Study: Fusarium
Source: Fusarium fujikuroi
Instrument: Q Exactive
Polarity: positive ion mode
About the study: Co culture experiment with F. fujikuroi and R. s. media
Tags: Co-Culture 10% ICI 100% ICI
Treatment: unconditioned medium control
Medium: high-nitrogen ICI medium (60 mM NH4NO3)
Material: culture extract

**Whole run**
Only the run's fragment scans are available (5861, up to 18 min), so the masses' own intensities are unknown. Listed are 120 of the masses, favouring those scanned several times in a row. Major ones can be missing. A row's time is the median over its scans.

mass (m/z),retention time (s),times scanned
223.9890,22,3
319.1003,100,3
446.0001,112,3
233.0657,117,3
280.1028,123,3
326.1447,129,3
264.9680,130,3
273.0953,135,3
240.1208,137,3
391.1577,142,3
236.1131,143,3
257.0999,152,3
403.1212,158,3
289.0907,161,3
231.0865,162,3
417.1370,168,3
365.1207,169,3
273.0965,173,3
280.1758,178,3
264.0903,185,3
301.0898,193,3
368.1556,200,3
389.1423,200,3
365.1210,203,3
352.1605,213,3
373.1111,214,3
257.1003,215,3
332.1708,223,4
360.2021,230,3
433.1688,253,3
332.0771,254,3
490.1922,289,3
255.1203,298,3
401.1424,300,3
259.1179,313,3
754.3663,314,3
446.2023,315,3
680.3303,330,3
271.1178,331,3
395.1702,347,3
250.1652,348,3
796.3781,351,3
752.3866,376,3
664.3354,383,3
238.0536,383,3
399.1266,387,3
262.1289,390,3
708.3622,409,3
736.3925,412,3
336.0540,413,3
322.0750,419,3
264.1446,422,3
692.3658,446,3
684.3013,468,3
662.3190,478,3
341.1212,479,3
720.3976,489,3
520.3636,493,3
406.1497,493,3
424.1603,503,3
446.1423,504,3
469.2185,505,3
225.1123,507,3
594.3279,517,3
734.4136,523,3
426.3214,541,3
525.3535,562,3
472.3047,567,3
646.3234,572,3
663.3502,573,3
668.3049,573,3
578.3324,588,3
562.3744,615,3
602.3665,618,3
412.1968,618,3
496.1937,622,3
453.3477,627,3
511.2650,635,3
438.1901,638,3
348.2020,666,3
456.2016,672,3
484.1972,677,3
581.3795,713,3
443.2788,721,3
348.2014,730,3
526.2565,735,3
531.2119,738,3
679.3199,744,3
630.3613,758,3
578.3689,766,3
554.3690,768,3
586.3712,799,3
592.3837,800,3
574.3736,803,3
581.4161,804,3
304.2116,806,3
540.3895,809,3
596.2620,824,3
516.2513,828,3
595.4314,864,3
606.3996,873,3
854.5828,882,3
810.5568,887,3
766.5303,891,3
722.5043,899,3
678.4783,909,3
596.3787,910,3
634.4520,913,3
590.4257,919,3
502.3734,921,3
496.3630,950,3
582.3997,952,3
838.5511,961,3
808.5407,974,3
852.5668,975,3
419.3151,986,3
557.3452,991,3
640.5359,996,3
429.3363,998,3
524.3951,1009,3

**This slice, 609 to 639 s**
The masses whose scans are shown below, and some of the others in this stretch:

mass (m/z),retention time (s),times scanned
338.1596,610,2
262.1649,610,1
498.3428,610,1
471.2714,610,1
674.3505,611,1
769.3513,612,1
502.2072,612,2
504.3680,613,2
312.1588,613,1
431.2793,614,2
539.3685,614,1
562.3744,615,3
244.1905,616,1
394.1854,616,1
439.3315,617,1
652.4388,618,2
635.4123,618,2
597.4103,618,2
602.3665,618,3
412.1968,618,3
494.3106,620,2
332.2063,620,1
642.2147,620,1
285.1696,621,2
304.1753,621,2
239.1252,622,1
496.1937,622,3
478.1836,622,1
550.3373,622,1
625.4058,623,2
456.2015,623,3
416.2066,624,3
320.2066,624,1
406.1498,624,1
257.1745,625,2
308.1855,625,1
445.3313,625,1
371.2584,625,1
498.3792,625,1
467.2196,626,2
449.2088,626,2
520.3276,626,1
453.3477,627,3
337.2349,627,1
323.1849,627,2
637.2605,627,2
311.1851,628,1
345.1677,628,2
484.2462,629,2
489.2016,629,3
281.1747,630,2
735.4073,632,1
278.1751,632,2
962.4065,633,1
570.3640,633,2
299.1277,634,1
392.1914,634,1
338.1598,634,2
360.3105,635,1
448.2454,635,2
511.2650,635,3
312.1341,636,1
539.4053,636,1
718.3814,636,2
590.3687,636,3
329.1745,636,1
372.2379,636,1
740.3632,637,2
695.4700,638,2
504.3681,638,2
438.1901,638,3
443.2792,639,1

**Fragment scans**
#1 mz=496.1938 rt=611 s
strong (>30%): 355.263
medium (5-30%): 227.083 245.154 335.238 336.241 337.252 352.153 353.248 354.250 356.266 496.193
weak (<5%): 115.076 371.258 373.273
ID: The ion is C25H31NNaO8+. This scan alone may not settle the call. Some main peaks are unassigned, so the spectrum may be mixed.

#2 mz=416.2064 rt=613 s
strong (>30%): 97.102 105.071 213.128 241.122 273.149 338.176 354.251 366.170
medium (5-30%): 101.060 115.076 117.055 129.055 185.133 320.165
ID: Likely formula C23H29NO6 ([M+H]+, ion C23H30NO6+). Estimated probability 0.98.
Peak formulas, by exact mass:
m/z 97.102 C7H13+
m/z 101.060 C5H9O2+
m/z 105.071 C8H9+
m/z 115.076 C6H11O2+
m/z 117.055 C5H9O3+
m/z 129.055 C6H9O3+
m/z 185.133 C14H17+
m/z 213.128 C15H17O+
m/z 241.122 C16H17O2+
m/z 273.149 C17H21O3+
m/z 320.165 C21H22NO2+
m/z 338.176 C21H24NO3+ (loss of C2H6O3)
m/z 366.170 C22H24NO4+

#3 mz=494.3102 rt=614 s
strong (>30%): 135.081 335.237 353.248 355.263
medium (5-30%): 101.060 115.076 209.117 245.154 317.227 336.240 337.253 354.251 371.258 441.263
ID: Formula candidates: C27H44NO7+ 0.80. Under C27H44NO7+: peaks explained: 441.263 C27H37O5+, 371.258 C24H35O3+, 355.263 C24H35O2+, 353.248 C24H33O2+, 337.253 C24H33O+, 335.237 C24H31O+, 317.227 C24H29+, 245.154 C16H21O2+, 135.081 C9H11O+, 115.076 C6H11O2+, 101.060 C5H9O2+. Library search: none.

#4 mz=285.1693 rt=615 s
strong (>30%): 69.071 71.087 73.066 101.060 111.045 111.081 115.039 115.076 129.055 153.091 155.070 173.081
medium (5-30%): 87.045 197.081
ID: Likely formula C15H24O5 ([M+H]+, ion C15H25O5+). This scan alone may not settle the call. Estimated probability 0.71.
Peak formulas, by exact mass:
m/z 69.071 C5H9+
m/z 71.087 C5H11+
m/z 73.066 C4H9O+
m/z 87.045 C4H7O2+
m/z 101.060 C5H9O2+
m/z 111.045 C6H7O2+
m/z 111.081 C7H11O+
m/z 115.039 C5H7O3+
m/z 115.076 C6H11O2+
m/z 129.055 C6H9O3+
m/z 153.091 C9H13O2+
m/z 155.070 C8H11O3+
m/z 173.081 C8H13O4+
m/z 197.081 C10H13O4+ (loss of C5H12O)

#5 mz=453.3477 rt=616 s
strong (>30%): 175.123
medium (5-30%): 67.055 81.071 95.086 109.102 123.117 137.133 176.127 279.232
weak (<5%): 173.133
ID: Ion formula probably C29H45N2O2+. Estimated probability 0.82.
Peak formulas, by exact mass:
m/z 67.055 C5H7+
m/z 81.071 C6H9+
m/z 95.086 C7H11+
m/z 109.102 C8H13+
m/z 123.117 C9H15+
m/z 137.133 C10H17+
m/z 175.123 C11H15N2+
m/z 279.232 C18H31O2+

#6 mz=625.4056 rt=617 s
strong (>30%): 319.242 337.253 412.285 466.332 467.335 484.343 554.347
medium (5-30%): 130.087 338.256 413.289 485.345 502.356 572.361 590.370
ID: Likely formula C33H53NO9 ([M+NH4]+, ion C33H57N2O9+). Estimated probability 0.74.
Peak formulas, by exact mass:
m/z 130.087 C6H12NO2+
m/z 319.242 C24H31+
m/z 337.253 C24H33O+
m/z 412.285 C23H40O6+•
m/z 466.332 C30H44NO3+
m/z 484.343 C30H46NO4+
m/z 502.356 C30H48NO5+
m/z 554.347 C33H48NO6+
m/z 572.361 C33H50NO7+ (loss of 2 H2O + NH3)
m/z 590.370 C33H52NO8+ (loss of H2O + NH3)

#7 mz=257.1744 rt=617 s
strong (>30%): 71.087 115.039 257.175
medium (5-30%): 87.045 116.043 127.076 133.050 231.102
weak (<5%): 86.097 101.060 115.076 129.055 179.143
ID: The ion is C14H25O4+. Estimated probability 0.98.
Peak formulas, by exact mass:
m/z 71.087 C5H11+
m/z 87.045 C4H7O2+
m/z 115.039 C5H7O3+
m/z 127.076 C7H11O2+
m/z 133.050 C5H9O4+
m/z 257.175 C14H25O4+ (precursor)

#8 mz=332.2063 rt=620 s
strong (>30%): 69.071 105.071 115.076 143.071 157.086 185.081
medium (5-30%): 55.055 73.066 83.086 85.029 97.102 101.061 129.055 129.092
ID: Ion formula probably C16H30NO6+. Estimated probability 0.52.
Peak formulas, by exact mass:
m/z 69.071 C5H9+
m/z 73.066 C4H9O+
m/z 83.086 C6H11+
m/z 85.029 C4H5O2+
m/z 97.102 C7H13+
m/z 101.061 C5H9O2+
m/z 105.071 C8H9+
m/z 115.076 C6H11O2+
m/z 129.055 C6H9O3+
m/z 129.092 C7H13O2+
m/z 157.086 C8H13O3+
m/z 185.081 C9H13O4+

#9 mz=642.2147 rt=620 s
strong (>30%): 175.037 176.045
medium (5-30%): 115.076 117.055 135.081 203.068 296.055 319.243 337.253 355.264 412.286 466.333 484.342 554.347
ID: By mass alone: 135.081 C9H11O+, 117.055 C5H9O3+, 115.076 C6H11O2+. Formula candidates: C30H37NNaO13+ 0.11. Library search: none.

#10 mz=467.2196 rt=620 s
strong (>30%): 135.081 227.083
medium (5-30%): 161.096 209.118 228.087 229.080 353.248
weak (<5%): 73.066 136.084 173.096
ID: Likely formula C25H35ClO6 ([M+H]+, ion C25H36ClO6+). Estimated probability 0.96. Likely class: Benzene and substituted derivatives.
Ranked candidates for C25H35ClO6 [M+H]+:
CC(C)(c1ccc(OCC(O)CCl)cc1)c1ccc(OCC(O)COCCCCO)cc1 (0.16)
CCOCCOCC(O)COc1ccc(C(C)(C)c2ccc(OCC(O)CCl)cc2)cc1 (in silico) (0.03)
COCC(C)OCC(O)COc1ccc(C(C)(C)c2ccc(OCC(O)CCl)cc2)cc1 (in silico) (0.03)
other (0.78)
Peak formulas, by exact mass:
m/z 135.081 C9H11O+
m/z 161.096 C11H13O+
m/z 209.118 C12H17O3+
m/z 227.083 C12H16ClO2+
m/z 353.248 C24H33O2+

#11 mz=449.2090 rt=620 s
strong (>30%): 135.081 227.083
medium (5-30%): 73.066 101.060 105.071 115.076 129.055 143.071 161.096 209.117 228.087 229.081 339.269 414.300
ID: Elutes with scan 10, and together they fit one molecule, C25H35ClO6, as [M+H]+ there and [M+H-H2O]+ here. The ion is then C25H34ClO5+.
Peak formulas, by exact mass:
m/z 73.066 C4H9O+
m/z 101.060 C5H9O2+
m/z 105.071 C8H9+
m/z 115.076 C6H11O2+
m/z 129.055 C6H9O3+
m/z 135.081 C9H11O+
m/z 161.096 C11H13O+
m/z 209.117 C12H17O3+
m/z 227.083 C12H16ClO2+

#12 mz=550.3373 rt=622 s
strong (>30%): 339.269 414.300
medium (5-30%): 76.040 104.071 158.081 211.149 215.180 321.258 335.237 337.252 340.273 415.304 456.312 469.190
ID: Likely formula C30H47NO8 ([M+H]+, ion C30H48NO8+). Estimated probability 0.97. Likely class: Steroids and steroid derivatives.
Ranked candidates for C30H47NO8 [M+H]+:
CC(CCC(=O)NCC(=O)O)C1CCC2C3CCC4CC(OC(=O)CCC(=O)O)CCC4(C)C3CC(O)C12C (in silico) (0.16)
other (0.84)
Peak formulas, by exact mass:
m/z 76.040 C2H6NO2+
m/z 104.071 C4H10NO2+
m/z 158.081 C7H12NO3+
m/z 211.149 C16H19+
m/z 215.180 C16H23+
m/z 321.258 C24H33+
m/z 337.252 C24H33O+
m/z 339.269 C24H35O+
m/z 414.300 C26H40NO3+
m/z 456.312 C28H42NO4+ (loss of C2H6O4)

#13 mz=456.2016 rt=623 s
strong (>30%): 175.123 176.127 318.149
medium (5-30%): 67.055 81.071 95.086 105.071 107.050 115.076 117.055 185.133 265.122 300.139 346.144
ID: Likely formula C25H29NO7 ([M+H]+, ion C25H30NO7+). This scan alone may not settle the call. Estimated probability 0.73.
Peak formulas, by exact mass:
m/z 67.055 C5H7+
m/z 81.071 C6H9+
m/z 95.086 C7H11+
m/z 105.071 C8H9+
m/z 107.050 C7H7O+
m/z 115.076 C6H11O2+
m/z 117.055 C5H9O3+
m/z 185.133 C14H17+
m/z 265.122 C18H17O2+
m/z 318.149 C21H20NO2+
m/z 346.144 C22H20NO3+

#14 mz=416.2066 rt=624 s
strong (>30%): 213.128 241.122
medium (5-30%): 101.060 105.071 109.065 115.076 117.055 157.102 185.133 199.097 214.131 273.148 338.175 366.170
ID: Likely formula C23H29NO6 ([M+H]+, ion C23H30NO6+). Estimated probability 0.86.
Ranked candidates for C23H29NO6 [M+H]+:
CC=C(C=C(C)C=C(C)C=CC=C(C)C(=O)C1C(=O)NC2(O)CCOC12)C(=O)OC (0.25)
other (0.75)
Peak formulas, by exact mass:
m/z 101.060 C5H9O2+
m/z 105.071 C8H9+
m/z 109.065 C7H9O+
m/z 115.076 C6H11O2+
m/z 117.055 C5H9O3+
m/z 157.102 C12H13+
m/z 185.133 C14H17+
m/z 199.097 C10H15O4+
m/z 213.128 C15H17O+
m/z 241.122 C16H17O2+
m/z 273.148 C17H21O3+
m/z 338.175 C21H24NO3+ (loss of C2H6O3)
m/z 366.170 C22H24NO4+

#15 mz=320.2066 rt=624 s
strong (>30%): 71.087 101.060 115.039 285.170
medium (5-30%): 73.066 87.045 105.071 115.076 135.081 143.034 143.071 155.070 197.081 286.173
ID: Likely formula C15H26O6 ([M+NH4]+, ion C15H30NO6+). Estimated probability 0.99.
Peak formulas, by exact mass:
m/z 71.087 C5H11+
m/z 73.066 C4H9O+
m/z 87.045 C4H7O2+
m/z 101.060 C5H9O2+
m/z 105.071 C8H9+
m/z 115.039 C5H7O3+
m/z 115.076 C6H11O2+
m/z 135.081 C9H11O+
m/z 143.034 C6H7O4+
m/z 155.070 C8H11O3+
m/z 285.170 C15H25O5+ (loss of H2O + NH3)

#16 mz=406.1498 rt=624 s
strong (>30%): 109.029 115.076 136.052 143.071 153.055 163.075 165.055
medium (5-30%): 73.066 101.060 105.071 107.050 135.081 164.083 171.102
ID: Formula candidates: C20H24NO8+ 0.88. Under C20H24NO8+: peaks explained: 171.102 C9H15O3+, 165.055 C9H9O3+, 163.075 C10H11O2+, 153.055 C8H9O3+, 135.081 C9H11O+, 115.076 C6H11O2+, 109.029 C6H5O2+, 107.050 C7H7O+, 105.071 C8H9+, 101.060 C5H9O2+, 73.066 C4H9O+. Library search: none.

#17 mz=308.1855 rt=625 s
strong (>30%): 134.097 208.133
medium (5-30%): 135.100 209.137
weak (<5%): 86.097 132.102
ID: Likely formula C17H25NO4 ([M+H]+, ion C17H26NO4+). Estimated probability 0.99. Likely class: Carboxylic acids and derivatives.
Peak formulas, by exact mass:
m/z 134.097 C9H12N+
m/z 208.133 C12H18NO2+

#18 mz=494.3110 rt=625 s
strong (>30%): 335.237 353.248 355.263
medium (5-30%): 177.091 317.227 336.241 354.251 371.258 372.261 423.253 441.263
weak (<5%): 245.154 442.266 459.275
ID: Formula candidates: C27H44NO7+ 0.78. Under C27H44NO7+: assigned product ions: 459.275 C27H39O6+, 441.263 C27H37O5+, 423.253 C27H35O4+, 371.258 C24H35O3+, 355.263 C24H35O2+, 353.248 C24H33O2+, 335.237 C24H31O+, 317.227 C24H29+, 177.091 C11H13O2+. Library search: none.

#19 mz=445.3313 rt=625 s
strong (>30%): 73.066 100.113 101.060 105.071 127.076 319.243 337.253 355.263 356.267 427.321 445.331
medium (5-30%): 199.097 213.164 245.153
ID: Ion formula probably C28H45O4+. Estimated probability 0.89. Likely class: Steroids and steroid derivatives.
Ranked candidates for C28H48O6 [M+H-2H2O]+:
CCC(O)COC(=O)CCC(C)C1CCC2C3C(O)CC4CC(O)CCC4(C)C3CC(O)C12C (0.07)
CC(O)C(C)OC(=O)CCC(C)C1CCC2C3C(O)CC4CC(O)CCC4(C)C3CC(O)C12C (0.07)
CCC(CO)OC(=O)CCC(C)C1CCC2C3C(O)CC4CC(O)CCC4(C)C3CC(O)C12C (0.05)
other (0.81)
Peak formulas, by exact mass:
m/z 73.066 C4H9O+
m/z 101.060 C5H9O2+
m/z 105.071 C8H9+
m/z 127.076 C7H11O2+
m/z 199.097 C10H15O4+
m/z 213.164 C16H21+
m/z 245.153 C16H21O2+
m/z 355.263 C24H35O2+ (loss of C4H10O2)
m/z 427.321 C28H43O3+ (loss of H2O)
m/z 445.331 C28H45O4+ (precursor)

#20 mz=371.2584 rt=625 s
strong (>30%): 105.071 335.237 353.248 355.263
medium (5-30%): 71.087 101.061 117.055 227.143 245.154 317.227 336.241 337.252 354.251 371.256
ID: The ion is C24H35O3+. Possibly formed in the source. Estimated probability 0.99.
Peak formulas, by exact mass:
m/z 71.087 C5H11+
m/z 101.061 C5H9O2+
m/z 105.071 C8H9+
m/z 117.055 C5H9O3+
m/z 227.143 C16H19O+
m/z 245.154 C16H21O2+
m/z 317.227 C24H29+ (loss of 3 H2O)
m/z 335.237 C24H31O+ (loss of 2 H2O)
m/z 353.248 C24H33O2+ (loss of H2O)
m/z 371.256 C24H35O3+ (precursor)

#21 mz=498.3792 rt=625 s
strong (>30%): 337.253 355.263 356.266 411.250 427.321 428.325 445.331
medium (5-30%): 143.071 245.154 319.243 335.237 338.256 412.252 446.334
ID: Likely CCC(O)COC(=O)CCC(C)C1CCC2C3C(O)CC4CC(O)CCC4(C)C3CC(O)C12C or a close isomer (C28H48O6, [M+NH4]+). Some main peaks are unassigned, so the spectrum may be mixed.

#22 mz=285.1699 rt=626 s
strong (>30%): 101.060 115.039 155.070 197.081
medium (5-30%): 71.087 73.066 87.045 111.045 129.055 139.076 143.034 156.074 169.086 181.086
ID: Appears at about the same time as scan 15, and the two masses fit one molecule, C15H26O6, as [M+NH4]+ there and [M+H-H2O]+ here. So this ion is probably C15H25O5+.
Peak formulas, by exact mass:
m/z 71.087 C5H11+
m/z 73.066 C4H9O+
m/z 87.045 C4H7O2+
m/z 101.060 C5H9O2+
m/z 111.045 C6H7O2+
m/z 115.039 C5H7O3+
m/z 129.055 C6H9O3+
m/z 139.076 C8H11O2+
m/z 143.034 C6H7O4+
m/z 155.070 C8H11O3+
m/z 169.086 C9H13O3+
m/z 181.086 C10H13O3+
m/z 197.081 C10H13O4+ (loss of C5H12O)

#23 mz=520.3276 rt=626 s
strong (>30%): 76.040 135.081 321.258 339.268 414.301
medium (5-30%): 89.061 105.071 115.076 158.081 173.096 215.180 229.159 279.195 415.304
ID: Likely formula C29H45NO7 ([M+H]+, ion C29H46NO7+). Estimated probability 0.77.
Ranked candidates for C29H45NO7 [M+H]+:
CC(=O)C(=O)OC1CCC2(C)C(CCC3C2CC(O)C2(C)C(C(C)CCC(=O)NCC(=O)O)CCC32)C1 (in silico) (0.10)
other (0.90)
Peak formulas, by exact mass:
m/z 76.040 C2H6NO2+
m/z 105.071 C8H9+
m/z 115.076 C6H11O2+
m/z 135.081 C9H11O+
m/z 158.081 C7H12NO3+
m/z 173.096 C12H13O+
m/z 215.180 C16H23+
m/z 229.159 C16H21O+
m/z 279.195 C17H27O3+
m/z 321.258 C24H33+
m/z 339.268 C24H35O+
m/z 414.301 C26H40NO3+

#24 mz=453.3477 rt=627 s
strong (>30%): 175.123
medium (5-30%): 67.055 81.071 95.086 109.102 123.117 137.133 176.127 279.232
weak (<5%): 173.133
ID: Ion formula probably C29H45N2O2+. Estimated probability 0.82.
Peak formulas, by exact mass:
m/z 67.055 C5H7+
m/z 81.071 C6H9+
m/z 95.086 C7H11+
m/z 109.102 C8H13+
m/z 123.117 C9H15+
m/z 137.133 C10H17+
m/z 173.133 C13H17+
m/z 175.123 C11H15N2+
m/z 279.232 C18H31O2+

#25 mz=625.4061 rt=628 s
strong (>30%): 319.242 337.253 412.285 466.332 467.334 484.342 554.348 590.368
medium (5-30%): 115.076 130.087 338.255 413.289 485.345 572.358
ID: Likely formula C33H53NO9 ([M+NH4]+, ion C33H57N2O9+). Estimated probability 0.74.
Peak formulas, by exact mass:
m/z 115.076 C6H11O2+
m/z 130.087 C6H12NO2+
m/z 319.242 C24H31+
m/z 337.253 C24H33O+
m/z 412.285 C23H40O6+•
m/z 466.332 C30H44NO3+
m/z 484.342 C30H46NO4+
m/z 554.348 C33H48NO6+
m/z 572.358 C33H50NO7+ (loss of 2 H2O + NH3)
m/z 590.368 C33H52NO8+ (loss of H2O + NH3)

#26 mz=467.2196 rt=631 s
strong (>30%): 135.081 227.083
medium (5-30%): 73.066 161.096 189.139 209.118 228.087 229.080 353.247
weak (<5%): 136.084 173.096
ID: Likely formula C25H35ClO6 ([M+H]+, ion C25H36ClO6+). Estimated probability 0.96. Likely class: Benzene and substituted derivatives.
Ranked candidates for C25H35ClO6 [M+H]+:
CC(C)(c1ccc(OCC(O)CCl)cc1)c1ccc(OCC(O)COCCCCO)cc1 (0.16)
CCOCCOCC(O)COc1ccc(C(C)(C)c2ccc(OCC(O)CCl)cc2)cc1 (in silico) (0.03)
COCC(C)OCC(O)COc1ccc(C(C)(C)c2ccc(OCC(O)CCl)cc2)cc1 (in silico) (0.03)
other (0.78)
Peak formulas, by exact mass:
m/z 73.066 C4H9O+
m/z 135.081 C9H11O+
m/z 161.096 C11H13O+
m/z 209.118 C12H17O3+
m/z 227.083 C12H16ClO2+
m/z 353.247 C24H33O2+

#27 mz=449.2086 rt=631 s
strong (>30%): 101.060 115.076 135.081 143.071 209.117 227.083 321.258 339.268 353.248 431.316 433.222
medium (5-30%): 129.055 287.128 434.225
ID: Appears at about the same time as scan 10, and together they fit one molecule, C25H35ClO6, as [M+H]+ there and [M+H-H2O]+ here. The ion is then C25H34ClO5+.
Peak formulas, by exact mass:
m/z 101.060 C5H9O2+
m/z 115.076 C6H11O2+
m/z 129.055 C6H9O3+
m/z 135.081 C9H11O+
m/z 209.117 C12H17O3+
m/z 227.083 C12H16ClO2+
m/z 287.128 C17H19O4+
m/z 353.248 C24H33O2+ (loss of CHClO3)

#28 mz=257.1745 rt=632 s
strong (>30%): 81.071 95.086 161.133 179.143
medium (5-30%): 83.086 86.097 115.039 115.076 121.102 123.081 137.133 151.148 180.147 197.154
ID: Losses from the precursor: C2H4O2 to 197.154. By mass alone: 151.148 C11H19+, 137.133 C10H17+, 123.081 C8H11O+, 121.102 C9H13+, 115.076 C6H11O2+, 115.039 C5H7O3+, 95.086 C7H11+, 86.097 C5H12N+, 83.086 C6H11+, 81.071 C6H9+. No formula scored well. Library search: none.

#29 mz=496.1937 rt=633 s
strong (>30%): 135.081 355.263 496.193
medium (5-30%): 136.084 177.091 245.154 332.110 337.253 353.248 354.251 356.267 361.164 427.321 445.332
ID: The ion is C25H31NNaO8+. This scan alone may not settle the call. Some main peaks are unassigned, so the spectrum may be mixed.

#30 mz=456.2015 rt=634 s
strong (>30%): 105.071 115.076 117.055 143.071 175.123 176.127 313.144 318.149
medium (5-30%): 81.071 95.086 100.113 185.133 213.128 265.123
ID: Ion formula probably C25H30NO7+. Estimated probability 0.87.
Peak formulas, by exact mass:
m/z 81.071 C6H9+
m/z 95.086 C7H11+
m/z 100.113 C6H14N+
m/z 105.071 C8H9+
m/z 115.076 C6H11O2+
m/z 117.055 C5H9O3+
m/z 185.133 C14H17+
m/z 213.128 C15H17O+
m/z 265.123 C18H17O2+
m/z 313.144 C19H21O4+
m/z 318.149 C21H20NO2+

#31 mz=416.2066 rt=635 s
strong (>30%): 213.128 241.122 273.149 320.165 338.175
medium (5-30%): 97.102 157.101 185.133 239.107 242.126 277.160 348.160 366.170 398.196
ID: [M+H]+ of C23H29NO6; a weak lead is CC=C(C=C(C)C=C(C)C=CC=C(C)C(=O)C1C(=O)NC2(O)CCOC12)C(=O)OC or something close to it. Estimated probability 0.51.
Ranked candidates for C23H29NO6 [M+H]+:
CC=C(C=C(C)C=C(C)C=CC=C(C)C(=O)C1C(=O)NC2(O)CCOC12)C(=O)OC (0.41)
other (0.59)
Peak formulas, by exact mass:
m/z 97.102 C7H13+
m/z 157.101 C12H13+
m/z 185.133 C14H17+
m/z 213.128 C15H17O+
m/z 239.107 C16H15O2+
m/z 241.122 C16H17O2+
m/z 273.149 C17H21O3+
m/z 277.160 C20H21O+
m/z 320.165 C21H22NO2+
m/z 338.175 C21H24NO3+ (loss of C2H6O3)
m/z 348.160 C22H22NO3+
m/z 366.170 C22H24NO4+
m/z 398.196 C23H28NO5+ (loss of H2O)

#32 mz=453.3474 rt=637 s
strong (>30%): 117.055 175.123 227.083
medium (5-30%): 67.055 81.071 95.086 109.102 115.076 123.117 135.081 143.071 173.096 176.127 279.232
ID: Ion formula probably C29H45N2O2+. This scan alone may not settle the call. Estimated probability 0.80.
Peak formulas, by exact mass:
m/z 67.055 C5H7+
m/z 81.071 C6H9+
m/z 95.086 C7H11+
m/z 109.102 C8H13+
m/z 115.076 C6H11O2+
m/z 123.117 C9H15+
m/z 135.081 C9H11O+
m/z 173.096 C12H13O+
m/z 175.123 C11H15N2+
m/z 279.232 C18H31O2+

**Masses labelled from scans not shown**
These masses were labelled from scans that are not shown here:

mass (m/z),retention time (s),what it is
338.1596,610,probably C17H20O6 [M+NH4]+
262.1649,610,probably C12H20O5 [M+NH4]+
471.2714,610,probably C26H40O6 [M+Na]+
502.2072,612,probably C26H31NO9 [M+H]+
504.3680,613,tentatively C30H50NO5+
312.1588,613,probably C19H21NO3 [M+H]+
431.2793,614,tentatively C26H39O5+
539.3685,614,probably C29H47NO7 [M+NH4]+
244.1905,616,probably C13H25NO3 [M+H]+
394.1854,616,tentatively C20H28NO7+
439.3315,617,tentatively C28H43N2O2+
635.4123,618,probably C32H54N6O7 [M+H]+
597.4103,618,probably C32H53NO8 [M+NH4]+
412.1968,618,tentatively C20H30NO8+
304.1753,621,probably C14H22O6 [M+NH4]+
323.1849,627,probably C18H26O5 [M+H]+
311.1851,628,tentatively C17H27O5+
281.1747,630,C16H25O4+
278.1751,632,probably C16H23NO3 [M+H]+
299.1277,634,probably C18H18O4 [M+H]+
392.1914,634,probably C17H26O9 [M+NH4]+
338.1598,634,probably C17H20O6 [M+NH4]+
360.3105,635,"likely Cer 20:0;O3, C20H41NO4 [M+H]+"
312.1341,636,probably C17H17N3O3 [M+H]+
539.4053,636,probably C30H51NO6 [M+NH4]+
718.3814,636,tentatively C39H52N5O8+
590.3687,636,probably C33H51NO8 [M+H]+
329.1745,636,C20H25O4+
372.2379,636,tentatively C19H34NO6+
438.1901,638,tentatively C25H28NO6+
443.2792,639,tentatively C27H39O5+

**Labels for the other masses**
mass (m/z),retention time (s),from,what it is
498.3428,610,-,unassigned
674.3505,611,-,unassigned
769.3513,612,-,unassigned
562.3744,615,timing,probably [M+H-H2O]+ of the molecule that gives 597.4103 (C32H53NO8)
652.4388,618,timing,probably [M+NH4]+ of the molecule that gives 635.4123 (C32H54N6O7)
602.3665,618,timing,probably [M+Na]+ of the molecule that gives 597.4103 (C32H53NO8)
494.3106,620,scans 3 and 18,unassigned
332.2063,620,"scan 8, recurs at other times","tentatively C16H30NO6+ (perhaps background, or a peak's tail)"
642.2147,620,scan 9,unassigned
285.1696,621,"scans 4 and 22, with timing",probably [M+H-H2O]+ of the molecule that gives 320.2066 (C15H26O6)
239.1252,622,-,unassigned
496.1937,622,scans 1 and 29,probably C25H31NNaO8+ (the spectrum may be mixed)
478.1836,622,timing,probably [M+Na]+ of the molecule that gives 456.2015 (C25H29NO7)
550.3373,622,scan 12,probably C30H47NO8 [M+H]+
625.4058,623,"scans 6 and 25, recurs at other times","probably C33H53NO9 [M+NH4]+ (perhaps background, or a peak's tail)"
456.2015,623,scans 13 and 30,probably C25H29NO7 [M+H]+
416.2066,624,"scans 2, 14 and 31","tentatively CC=C(C=C(C)C=C(C)C=CC=C(C)C(=O)C1C(=O)NC2(O)CCOC12)C(=O)OC or an isomer, C23H29NO6 [M+H]+"
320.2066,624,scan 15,probably C15H26O6 [M+NH4]+
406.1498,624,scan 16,unassigned
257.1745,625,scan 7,C14H25O4+
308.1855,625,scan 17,probably C17H25NO4 [M+H]+
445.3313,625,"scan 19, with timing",probably [M+H-2H2O]+ of the molecule that gives 498.3792 (C28H48O6)
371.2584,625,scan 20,C24H35O3+
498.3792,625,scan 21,"likely CCC(O)COC(=O)CCC(C)C1CCC2C3C(O)CC4CC(O)CCC4(C)C3CC(O)C12C or an isomer, C28H48O6 [M+NH4]+ (the spectrum may be mixed)"
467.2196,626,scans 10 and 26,probably C25H35ClO6 [M+H]+
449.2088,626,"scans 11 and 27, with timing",probably [M+H-H2O]+ of the molecule that gives 467.2196 (C25H35ClO6)
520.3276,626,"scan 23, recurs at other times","probably C29H45NO7 [M+H]+ (perhaps background, or a peak's tail)"
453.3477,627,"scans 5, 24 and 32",tentatively C29H45N2O2+
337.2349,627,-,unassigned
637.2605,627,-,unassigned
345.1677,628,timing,probably [M+Na]+ of the molecule that gives 323.1849 (C18H26O5)
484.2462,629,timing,probably [M+NH4]+ of the molecule that gives 467.2196 (C25H35ClO6)
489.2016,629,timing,probably [M+Na]+ of the molecule that gives 467.2196 (C25H35ClO6)
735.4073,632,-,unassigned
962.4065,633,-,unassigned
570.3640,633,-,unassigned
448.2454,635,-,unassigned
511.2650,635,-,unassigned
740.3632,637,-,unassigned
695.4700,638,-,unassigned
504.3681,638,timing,probably [M+H-H2O]+ of the molecule that gives 539.4053 (C30H51NO6)

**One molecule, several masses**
- At 618 s, 2 masses probably come from one molecule, C32H54N6O7: 635.4123 [M+H]+ and 652.4388 [M+NH4]+.
- At 618 s, 3 masses probably come from one molecule, C32H53NO8: 597.4103 [M+NH4]+, 602.3665 [M+Na]+ and 562.3744 [M+H-H2O]+.
- At 623 s, 2 masses probably come from one molecule, C25H29NO7: 456.2015 [M+H]+ and 478.1836 [M+Na]+.
- At 624 s, 2 masses probably come from one molecule, C15H26O6: 320.2066 [M+NH4]+ and 285.1696 [M+H-H2O]+.
- At 625 s, 2 masses probably come from one molecule, likely CCC(O)COC(=O)CCC(C)C1CCC2C3C(O)CC4CC(O)CCC4(C)C3CC(O)C12C or an isomer (C28H48O6): 498.3792 [M+NH4]+ and 445.3313 [M+H-2H2O]+.
- At 626 s, 4 masses probably come from one molecule, C25H35ClO6: 467.2196 [M+H]+, 489.2016 [M+Na]+, 484.2462 [M+NH4]+ and 449.2088 [M+H-H2O]+.
- At 627 s, 2 masses probably come from one molecule, C18H26O5: 323.1849 [M+H]+ and 345.1677 [M+Na]+.
- At 636 s, 2 masses probably come from one molecule, C30H51NO6: 539.4053 [M+NH4]+ and 504.3681 [M+H-H2O]+.